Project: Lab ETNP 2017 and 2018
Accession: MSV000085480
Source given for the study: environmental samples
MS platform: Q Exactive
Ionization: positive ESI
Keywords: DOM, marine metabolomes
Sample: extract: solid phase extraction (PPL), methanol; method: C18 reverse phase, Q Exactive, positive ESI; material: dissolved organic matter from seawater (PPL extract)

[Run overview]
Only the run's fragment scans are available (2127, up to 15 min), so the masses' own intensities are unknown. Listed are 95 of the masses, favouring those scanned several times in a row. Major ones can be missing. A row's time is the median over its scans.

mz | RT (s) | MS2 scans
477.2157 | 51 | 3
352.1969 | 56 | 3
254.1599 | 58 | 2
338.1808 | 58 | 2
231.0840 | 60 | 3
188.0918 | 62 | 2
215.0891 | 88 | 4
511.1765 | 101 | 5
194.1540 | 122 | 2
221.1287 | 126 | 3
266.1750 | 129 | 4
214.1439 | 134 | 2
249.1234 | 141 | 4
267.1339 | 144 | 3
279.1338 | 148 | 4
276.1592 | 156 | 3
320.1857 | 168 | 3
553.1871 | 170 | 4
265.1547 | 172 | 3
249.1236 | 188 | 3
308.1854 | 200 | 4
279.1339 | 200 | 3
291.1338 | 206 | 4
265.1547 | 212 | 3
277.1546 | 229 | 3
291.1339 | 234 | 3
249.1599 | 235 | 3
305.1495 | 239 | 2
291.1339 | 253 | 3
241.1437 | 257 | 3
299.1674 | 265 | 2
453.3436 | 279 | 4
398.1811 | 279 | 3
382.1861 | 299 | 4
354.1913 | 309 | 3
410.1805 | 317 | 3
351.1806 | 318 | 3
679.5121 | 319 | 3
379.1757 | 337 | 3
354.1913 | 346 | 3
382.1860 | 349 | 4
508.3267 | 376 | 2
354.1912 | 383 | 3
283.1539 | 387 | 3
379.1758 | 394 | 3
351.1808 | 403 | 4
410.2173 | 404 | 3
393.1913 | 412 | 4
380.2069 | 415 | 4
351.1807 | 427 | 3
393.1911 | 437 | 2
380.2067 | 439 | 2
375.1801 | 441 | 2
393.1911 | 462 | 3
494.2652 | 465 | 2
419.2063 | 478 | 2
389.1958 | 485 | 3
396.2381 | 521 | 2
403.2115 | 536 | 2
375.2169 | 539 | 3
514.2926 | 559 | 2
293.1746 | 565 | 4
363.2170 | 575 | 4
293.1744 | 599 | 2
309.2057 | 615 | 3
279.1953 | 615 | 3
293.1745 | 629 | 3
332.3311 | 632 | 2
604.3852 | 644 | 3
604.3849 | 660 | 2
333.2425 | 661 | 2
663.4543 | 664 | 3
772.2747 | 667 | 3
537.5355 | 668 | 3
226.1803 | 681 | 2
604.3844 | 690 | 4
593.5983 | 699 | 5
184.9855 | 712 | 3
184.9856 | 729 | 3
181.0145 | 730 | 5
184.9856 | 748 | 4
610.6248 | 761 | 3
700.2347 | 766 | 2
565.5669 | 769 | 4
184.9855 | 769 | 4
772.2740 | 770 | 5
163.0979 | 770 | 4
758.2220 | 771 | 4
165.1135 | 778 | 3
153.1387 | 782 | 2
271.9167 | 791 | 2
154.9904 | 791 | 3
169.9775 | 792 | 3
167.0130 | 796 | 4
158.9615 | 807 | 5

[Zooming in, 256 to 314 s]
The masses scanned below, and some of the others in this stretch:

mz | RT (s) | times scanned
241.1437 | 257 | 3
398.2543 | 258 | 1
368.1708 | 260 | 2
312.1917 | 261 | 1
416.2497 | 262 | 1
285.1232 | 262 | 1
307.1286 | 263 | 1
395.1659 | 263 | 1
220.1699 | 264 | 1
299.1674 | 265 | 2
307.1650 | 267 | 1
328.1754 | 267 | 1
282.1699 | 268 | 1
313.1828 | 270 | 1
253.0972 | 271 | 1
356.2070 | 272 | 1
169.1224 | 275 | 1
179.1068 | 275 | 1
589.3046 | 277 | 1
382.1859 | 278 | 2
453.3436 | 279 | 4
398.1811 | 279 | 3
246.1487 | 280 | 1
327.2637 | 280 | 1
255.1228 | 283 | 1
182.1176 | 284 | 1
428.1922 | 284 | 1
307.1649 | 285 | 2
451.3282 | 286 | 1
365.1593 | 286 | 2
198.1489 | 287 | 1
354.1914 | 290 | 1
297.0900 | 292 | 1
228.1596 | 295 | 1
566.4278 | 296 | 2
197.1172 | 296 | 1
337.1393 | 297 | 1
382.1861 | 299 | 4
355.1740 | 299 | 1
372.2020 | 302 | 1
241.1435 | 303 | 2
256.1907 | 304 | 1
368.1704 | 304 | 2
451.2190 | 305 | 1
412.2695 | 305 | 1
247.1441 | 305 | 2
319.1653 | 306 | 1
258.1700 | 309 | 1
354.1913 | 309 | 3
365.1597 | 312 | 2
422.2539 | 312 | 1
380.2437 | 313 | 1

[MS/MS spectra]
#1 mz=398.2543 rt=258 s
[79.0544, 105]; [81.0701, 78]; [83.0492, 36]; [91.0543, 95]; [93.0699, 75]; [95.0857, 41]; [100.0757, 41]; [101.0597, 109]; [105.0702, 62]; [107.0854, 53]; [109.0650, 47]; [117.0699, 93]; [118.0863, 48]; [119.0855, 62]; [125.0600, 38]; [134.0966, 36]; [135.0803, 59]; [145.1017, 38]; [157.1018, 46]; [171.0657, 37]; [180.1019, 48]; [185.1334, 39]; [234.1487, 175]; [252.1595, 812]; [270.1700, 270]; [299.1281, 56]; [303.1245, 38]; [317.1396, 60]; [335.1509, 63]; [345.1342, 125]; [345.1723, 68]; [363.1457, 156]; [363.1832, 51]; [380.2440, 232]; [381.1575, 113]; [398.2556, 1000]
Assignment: Ion formula probably C21H36NO6+.

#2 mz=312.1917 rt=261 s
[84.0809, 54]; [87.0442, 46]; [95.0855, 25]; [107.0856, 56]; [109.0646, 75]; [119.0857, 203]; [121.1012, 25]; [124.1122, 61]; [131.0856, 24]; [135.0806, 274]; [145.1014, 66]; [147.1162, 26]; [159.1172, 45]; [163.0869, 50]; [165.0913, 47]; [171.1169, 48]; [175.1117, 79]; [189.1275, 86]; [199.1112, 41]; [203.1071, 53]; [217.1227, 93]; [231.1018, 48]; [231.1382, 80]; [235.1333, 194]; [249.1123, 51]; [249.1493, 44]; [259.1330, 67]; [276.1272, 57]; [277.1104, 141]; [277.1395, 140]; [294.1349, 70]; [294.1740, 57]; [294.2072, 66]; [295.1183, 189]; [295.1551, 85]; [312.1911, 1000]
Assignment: Ion formula probably C15H26N3O4+. This ion alone may not settle the call.

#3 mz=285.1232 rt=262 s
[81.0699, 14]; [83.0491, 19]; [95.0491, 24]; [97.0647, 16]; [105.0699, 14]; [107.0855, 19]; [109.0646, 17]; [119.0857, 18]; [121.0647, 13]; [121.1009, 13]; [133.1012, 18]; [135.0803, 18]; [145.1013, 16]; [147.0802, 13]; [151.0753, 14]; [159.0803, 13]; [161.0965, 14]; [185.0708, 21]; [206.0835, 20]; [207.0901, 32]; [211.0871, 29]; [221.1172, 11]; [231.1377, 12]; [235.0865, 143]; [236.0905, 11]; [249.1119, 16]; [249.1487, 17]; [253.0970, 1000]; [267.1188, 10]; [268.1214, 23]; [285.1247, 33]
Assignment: Likely formula C16H16N2O3 ([M+H]+, ion C16H17N2O3+).

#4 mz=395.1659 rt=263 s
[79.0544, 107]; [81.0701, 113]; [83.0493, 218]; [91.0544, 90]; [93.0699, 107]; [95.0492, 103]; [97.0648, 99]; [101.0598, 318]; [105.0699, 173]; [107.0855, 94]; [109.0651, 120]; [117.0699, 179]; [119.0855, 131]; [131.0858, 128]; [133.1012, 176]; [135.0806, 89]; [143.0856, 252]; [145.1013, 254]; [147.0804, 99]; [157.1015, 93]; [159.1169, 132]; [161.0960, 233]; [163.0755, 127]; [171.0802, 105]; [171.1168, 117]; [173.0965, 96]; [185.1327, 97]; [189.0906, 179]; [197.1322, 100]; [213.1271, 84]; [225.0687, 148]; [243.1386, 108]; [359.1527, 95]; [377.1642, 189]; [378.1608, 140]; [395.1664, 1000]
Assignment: Small ions: 143.0856 C11H11+, 117.0699 C9H9+, 105.0699 C8H9+, 101.0598 C5H9O2+, 83.0493 C5H7O+.

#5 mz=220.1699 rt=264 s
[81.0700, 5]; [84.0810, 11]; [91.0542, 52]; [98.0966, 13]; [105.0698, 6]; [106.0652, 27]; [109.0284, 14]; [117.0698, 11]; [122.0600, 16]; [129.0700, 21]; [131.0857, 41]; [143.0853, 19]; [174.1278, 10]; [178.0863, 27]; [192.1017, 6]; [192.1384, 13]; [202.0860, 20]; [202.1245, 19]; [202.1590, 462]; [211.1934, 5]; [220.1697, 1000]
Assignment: Likely formula C14H21NO ([M+H]+, ion C14H22NO+).

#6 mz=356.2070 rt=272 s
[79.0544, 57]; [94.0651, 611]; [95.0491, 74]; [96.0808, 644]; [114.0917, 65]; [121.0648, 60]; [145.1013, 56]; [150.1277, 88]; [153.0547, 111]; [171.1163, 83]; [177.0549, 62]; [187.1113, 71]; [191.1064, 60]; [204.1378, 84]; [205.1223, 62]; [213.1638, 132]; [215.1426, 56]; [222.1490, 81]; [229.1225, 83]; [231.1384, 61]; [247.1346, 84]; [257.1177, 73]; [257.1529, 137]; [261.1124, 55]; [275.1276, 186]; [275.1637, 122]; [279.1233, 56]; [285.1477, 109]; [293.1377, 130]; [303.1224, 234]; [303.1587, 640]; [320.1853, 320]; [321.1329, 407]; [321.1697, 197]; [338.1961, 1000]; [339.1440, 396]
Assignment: Peaks explained: 338.1961 C18H28NO5+, 96.0808 C6H10N+. Ion formula C18H30NO6+; adduct and structure open.

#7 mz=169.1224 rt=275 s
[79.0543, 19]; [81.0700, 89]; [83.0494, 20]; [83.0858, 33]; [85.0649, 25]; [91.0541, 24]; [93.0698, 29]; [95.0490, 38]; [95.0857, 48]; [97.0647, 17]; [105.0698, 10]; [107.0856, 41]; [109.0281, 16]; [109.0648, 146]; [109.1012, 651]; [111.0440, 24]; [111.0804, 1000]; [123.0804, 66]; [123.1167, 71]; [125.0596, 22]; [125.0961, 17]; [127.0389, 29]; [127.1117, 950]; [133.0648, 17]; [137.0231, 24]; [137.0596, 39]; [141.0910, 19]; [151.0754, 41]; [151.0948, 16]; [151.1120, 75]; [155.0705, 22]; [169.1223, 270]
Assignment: Ion formula C10H17O2+; adduct and structure open.

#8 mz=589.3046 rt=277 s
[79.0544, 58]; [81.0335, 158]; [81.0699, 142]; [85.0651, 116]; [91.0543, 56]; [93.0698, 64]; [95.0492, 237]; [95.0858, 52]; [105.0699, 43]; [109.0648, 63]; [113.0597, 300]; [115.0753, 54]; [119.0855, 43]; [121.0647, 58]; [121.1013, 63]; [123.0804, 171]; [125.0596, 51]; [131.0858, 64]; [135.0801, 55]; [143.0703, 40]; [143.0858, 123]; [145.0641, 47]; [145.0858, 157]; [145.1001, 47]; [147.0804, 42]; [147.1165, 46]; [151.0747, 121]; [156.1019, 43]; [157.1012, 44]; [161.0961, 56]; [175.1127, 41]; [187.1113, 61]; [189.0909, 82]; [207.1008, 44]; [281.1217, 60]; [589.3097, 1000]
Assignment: Small ions: 123.0804 C8H11O+, 113.0597 C6H9O2+, 95.0492 C6H7O+, 81.0699 C6H9+, 81.0335 C5H5O+.

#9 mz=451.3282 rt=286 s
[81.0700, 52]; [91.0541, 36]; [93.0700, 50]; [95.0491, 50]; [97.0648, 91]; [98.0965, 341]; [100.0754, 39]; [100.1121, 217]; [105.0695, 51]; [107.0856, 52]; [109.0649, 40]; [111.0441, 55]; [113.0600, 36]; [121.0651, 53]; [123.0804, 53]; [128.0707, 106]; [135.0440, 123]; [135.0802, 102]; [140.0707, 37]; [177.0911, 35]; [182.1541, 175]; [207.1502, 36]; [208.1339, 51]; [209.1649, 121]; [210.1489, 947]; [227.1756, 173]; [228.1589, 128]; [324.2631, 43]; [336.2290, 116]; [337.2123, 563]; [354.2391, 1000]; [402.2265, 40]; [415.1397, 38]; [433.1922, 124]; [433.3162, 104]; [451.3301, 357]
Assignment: Likely formula C24H42N4O4 ([M+H]+, ion C24H43N4O4+). Class: Lactams.
Chance of each structure for C24H42N4O4 [M+H]+:
- 15% O=C1CCCCC(=O)NCCCCCCNC(=O)CCCCC(=O)NCCCCC=CN1 (in silico)
- 85% not listed

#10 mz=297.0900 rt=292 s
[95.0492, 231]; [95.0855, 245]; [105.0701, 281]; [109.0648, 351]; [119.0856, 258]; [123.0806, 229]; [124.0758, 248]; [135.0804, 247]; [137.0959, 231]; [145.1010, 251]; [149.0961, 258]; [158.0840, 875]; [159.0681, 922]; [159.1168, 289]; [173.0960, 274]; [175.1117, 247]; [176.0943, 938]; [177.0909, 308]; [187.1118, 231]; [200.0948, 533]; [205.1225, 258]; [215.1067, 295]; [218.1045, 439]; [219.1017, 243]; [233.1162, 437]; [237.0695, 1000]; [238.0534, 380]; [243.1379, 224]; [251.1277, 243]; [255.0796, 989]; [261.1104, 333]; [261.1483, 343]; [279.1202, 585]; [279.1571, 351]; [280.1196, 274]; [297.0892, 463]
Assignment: Neutral losses: C2H2O to 255.0796, C2H4O2 to 237.0695. Small ions: 159.1168 C12H15+, 149.0961 C10H13O+, 119.0856 C9H11+, 109.0648 C7H9O+, 105.0701 C8H9+. Candidate ion formulas, none certain: C13H17N2O4S+, score 0.25.

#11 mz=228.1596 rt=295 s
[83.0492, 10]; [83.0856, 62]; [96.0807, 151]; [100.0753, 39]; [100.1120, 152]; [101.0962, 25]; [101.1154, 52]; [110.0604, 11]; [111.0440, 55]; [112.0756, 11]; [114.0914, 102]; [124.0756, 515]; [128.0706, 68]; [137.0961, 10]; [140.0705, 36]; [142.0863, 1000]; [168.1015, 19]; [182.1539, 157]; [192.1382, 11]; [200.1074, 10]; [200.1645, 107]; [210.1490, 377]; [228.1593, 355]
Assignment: Ion formula C12H22NO3+; adduct and structure open.

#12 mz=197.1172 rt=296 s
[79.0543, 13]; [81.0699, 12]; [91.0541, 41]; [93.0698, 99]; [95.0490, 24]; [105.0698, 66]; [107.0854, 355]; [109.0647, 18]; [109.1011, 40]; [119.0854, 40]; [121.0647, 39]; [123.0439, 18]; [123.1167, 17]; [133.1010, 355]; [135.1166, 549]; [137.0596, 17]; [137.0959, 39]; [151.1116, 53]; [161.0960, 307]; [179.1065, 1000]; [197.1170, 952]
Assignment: [M+H]+, C11H16O3, CC1(C)CC(O)CC2(C)OC(=O)C=C12, Loliolide [level 2]. Belongs to Benzofurans.

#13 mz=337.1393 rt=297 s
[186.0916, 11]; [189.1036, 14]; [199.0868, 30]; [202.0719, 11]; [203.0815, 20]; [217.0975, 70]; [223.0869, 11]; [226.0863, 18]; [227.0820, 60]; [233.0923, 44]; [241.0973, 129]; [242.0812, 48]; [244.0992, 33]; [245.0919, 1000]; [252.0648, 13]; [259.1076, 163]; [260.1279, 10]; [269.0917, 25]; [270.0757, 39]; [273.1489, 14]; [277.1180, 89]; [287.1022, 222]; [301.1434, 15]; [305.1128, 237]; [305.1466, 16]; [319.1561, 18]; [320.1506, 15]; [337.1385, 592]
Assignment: Assigned product ions: 305.1128 C15H17N2O5+, 245.0919 C13H13N2O3+. Ion formula C16H21N2O6+; adduct and structure open.

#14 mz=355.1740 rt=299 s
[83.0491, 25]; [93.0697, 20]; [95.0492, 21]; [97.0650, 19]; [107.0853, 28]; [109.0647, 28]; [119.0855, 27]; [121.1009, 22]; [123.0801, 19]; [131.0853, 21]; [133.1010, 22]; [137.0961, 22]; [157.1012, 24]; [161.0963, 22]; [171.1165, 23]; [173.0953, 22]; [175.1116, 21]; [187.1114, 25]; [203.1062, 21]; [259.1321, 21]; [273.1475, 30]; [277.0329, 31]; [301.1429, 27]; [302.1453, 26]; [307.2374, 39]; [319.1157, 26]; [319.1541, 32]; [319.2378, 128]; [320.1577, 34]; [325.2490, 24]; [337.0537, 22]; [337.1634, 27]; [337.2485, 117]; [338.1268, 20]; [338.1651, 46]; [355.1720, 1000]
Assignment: Neutral losses: H2O to 337.1634, 3 H2O to 301.1429, C6H12O6 to 175.1116. Small ions: 157.1012 C12H13+, 119.0855 C9H11+, 109.0647 C7H9O+, 107.0853 C8H11+, 83.0491 C5H7O+.

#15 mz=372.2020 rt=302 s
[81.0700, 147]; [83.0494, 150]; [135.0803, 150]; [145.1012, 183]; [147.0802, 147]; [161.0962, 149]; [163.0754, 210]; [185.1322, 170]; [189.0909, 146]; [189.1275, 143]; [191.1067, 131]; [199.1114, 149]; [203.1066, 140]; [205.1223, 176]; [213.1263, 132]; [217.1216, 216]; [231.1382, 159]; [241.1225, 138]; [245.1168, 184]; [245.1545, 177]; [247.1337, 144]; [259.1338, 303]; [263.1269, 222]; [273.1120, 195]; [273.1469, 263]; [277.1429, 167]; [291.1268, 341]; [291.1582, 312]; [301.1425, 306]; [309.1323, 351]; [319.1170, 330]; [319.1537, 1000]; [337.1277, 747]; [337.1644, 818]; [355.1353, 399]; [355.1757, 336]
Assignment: Likely formula C18H26O7 ([M+NH4]+, ion C18H30NO7+).

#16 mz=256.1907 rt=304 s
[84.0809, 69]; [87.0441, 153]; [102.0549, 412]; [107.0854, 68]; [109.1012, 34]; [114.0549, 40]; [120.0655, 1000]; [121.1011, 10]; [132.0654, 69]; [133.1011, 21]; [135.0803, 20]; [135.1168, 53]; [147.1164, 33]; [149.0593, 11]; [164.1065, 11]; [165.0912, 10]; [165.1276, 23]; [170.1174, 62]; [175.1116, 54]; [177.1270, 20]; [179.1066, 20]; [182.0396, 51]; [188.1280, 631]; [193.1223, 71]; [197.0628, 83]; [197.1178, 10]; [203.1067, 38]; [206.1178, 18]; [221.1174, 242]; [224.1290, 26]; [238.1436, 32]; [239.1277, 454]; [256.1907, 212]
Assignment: Fragments: 188.1280 C9H18NO3+, 120.0655 C4H10NO3+. Ion formula C14H26NO3+; adduct and structure open.

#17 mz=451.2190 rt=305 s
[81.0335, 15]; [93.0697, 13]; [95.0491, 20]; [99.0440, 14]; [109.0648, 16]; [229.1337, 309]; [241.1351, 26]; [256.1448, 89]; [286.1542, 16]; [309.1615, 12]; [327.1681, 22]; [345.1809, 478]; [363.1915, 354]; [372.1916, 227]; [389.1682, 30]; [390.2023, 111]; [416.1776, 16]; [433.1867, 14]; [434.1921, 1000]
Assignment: Ion formula probably C21H31N4O7+.

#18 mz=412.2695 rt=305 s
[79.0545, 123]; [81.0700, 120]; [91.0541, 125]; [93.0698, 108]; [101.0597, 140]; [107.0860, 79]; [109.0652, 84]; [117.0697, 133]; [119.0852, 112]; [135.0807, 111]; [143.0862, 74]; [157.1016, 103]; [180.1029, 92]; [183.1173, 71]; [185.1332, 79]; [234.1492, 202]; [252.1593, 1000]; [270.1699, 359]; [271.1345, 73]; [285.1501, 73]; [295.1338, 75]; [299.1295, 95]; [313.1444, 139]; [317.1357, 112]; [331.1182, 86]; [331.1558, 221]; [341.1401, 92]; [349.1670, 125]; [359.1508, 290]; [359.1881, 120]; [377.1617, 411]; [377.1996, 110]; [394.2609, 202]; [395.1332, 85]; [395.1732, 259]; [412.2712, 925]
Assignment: Ion formula C22H38NO6+; adduct and structure open.

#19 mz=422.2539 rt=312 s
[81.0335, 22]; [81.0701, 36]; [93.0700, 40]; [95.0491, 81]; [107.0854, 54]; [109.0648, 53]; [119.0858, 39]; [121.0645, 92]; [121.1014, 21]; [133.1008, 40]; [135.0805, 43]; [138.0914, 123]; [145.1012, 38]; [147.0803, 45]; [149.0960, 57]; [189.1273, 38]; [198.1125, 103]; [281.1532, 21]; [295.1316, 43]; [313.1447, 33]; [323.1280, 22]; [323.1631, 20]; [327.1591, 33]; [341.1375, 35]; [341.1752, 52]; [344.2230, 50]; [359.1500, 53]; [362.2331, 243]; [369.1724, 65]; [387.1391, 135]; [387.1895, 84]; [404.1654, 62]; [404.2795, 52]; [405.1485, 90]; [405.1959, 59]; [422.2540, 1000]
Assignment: Ion formula C23H36NO6+; adduct and structure open.

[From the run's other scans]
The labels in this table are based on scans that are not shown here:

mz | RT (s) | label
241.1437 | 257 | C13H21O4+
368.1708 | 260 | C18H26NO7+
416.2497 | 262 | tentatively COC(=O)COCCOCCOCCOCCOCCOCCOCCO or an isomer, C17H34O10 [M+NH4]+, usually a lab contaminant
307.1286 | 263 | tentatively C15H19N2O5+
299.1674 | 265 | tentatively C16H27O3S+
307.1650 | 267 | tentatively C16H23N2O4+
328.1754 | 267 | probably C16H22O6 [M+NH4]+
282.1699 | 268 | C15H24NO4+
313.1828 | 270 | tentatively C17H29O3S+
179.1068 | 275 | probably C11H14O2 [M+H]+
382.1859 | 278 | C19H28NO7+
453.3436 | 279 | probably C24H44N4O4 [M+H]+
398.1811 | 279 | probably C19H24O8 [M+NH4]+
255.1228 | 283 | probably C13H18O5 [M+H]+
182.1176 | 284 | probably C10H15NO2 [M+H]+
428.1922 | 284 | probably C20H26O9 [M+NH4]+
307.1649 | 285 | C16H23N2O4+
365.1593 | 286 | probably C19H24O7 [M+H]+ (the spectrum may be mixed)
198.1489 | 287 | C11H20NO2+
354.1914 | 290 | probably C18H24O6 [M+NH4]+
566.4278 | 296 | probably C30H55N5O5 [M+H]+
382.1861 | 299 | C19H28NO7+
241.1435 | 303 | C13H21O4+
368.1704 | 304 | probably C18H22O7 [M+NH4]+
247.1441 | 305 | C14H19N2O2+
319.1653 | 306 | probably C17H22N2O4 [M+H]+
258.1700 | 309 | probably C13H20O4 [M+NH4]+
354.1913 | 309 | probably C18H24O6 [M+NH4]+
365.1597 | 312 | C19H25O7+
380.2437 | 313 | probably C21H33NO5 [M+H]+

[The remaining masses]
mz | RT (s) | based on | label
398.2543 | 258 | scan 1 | tentatively C21H36NO6+
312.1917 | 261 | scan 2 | tentatively C15H26N3O4+
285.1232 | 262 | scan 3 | probably C16H16N2O3 [M+H]+
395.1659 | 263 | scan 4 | unassigned
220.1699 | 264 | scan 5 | probably C14H21NO [M+H]+
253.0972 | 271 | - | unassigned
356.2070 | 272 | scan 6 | C18H30NO6+
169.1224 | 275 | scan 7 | C10H17O2+
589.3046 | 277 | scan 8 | unassigned
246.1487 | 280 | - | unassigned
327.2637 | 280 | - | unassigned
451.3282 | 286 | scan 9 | probably C24H42N4O4 [M+H]+
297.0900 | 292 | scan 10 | unassigned
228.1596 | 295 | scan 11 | C12H22NO3+
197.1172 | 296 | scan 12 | putatively Loliolide, C11H16O3 [M+H]+
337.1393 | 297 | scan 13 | C16H21N2O6+
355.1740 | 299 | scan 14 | unassigned
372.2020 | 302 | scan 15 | probably C18H26O7 [M+NH4]+
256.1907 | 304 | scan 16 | C14H26NO3+
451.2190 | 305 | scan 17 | tentatively C21H31N4O7+
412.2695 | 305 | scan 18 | C22H38NO6+
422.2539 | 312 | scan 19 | C23H36NO6+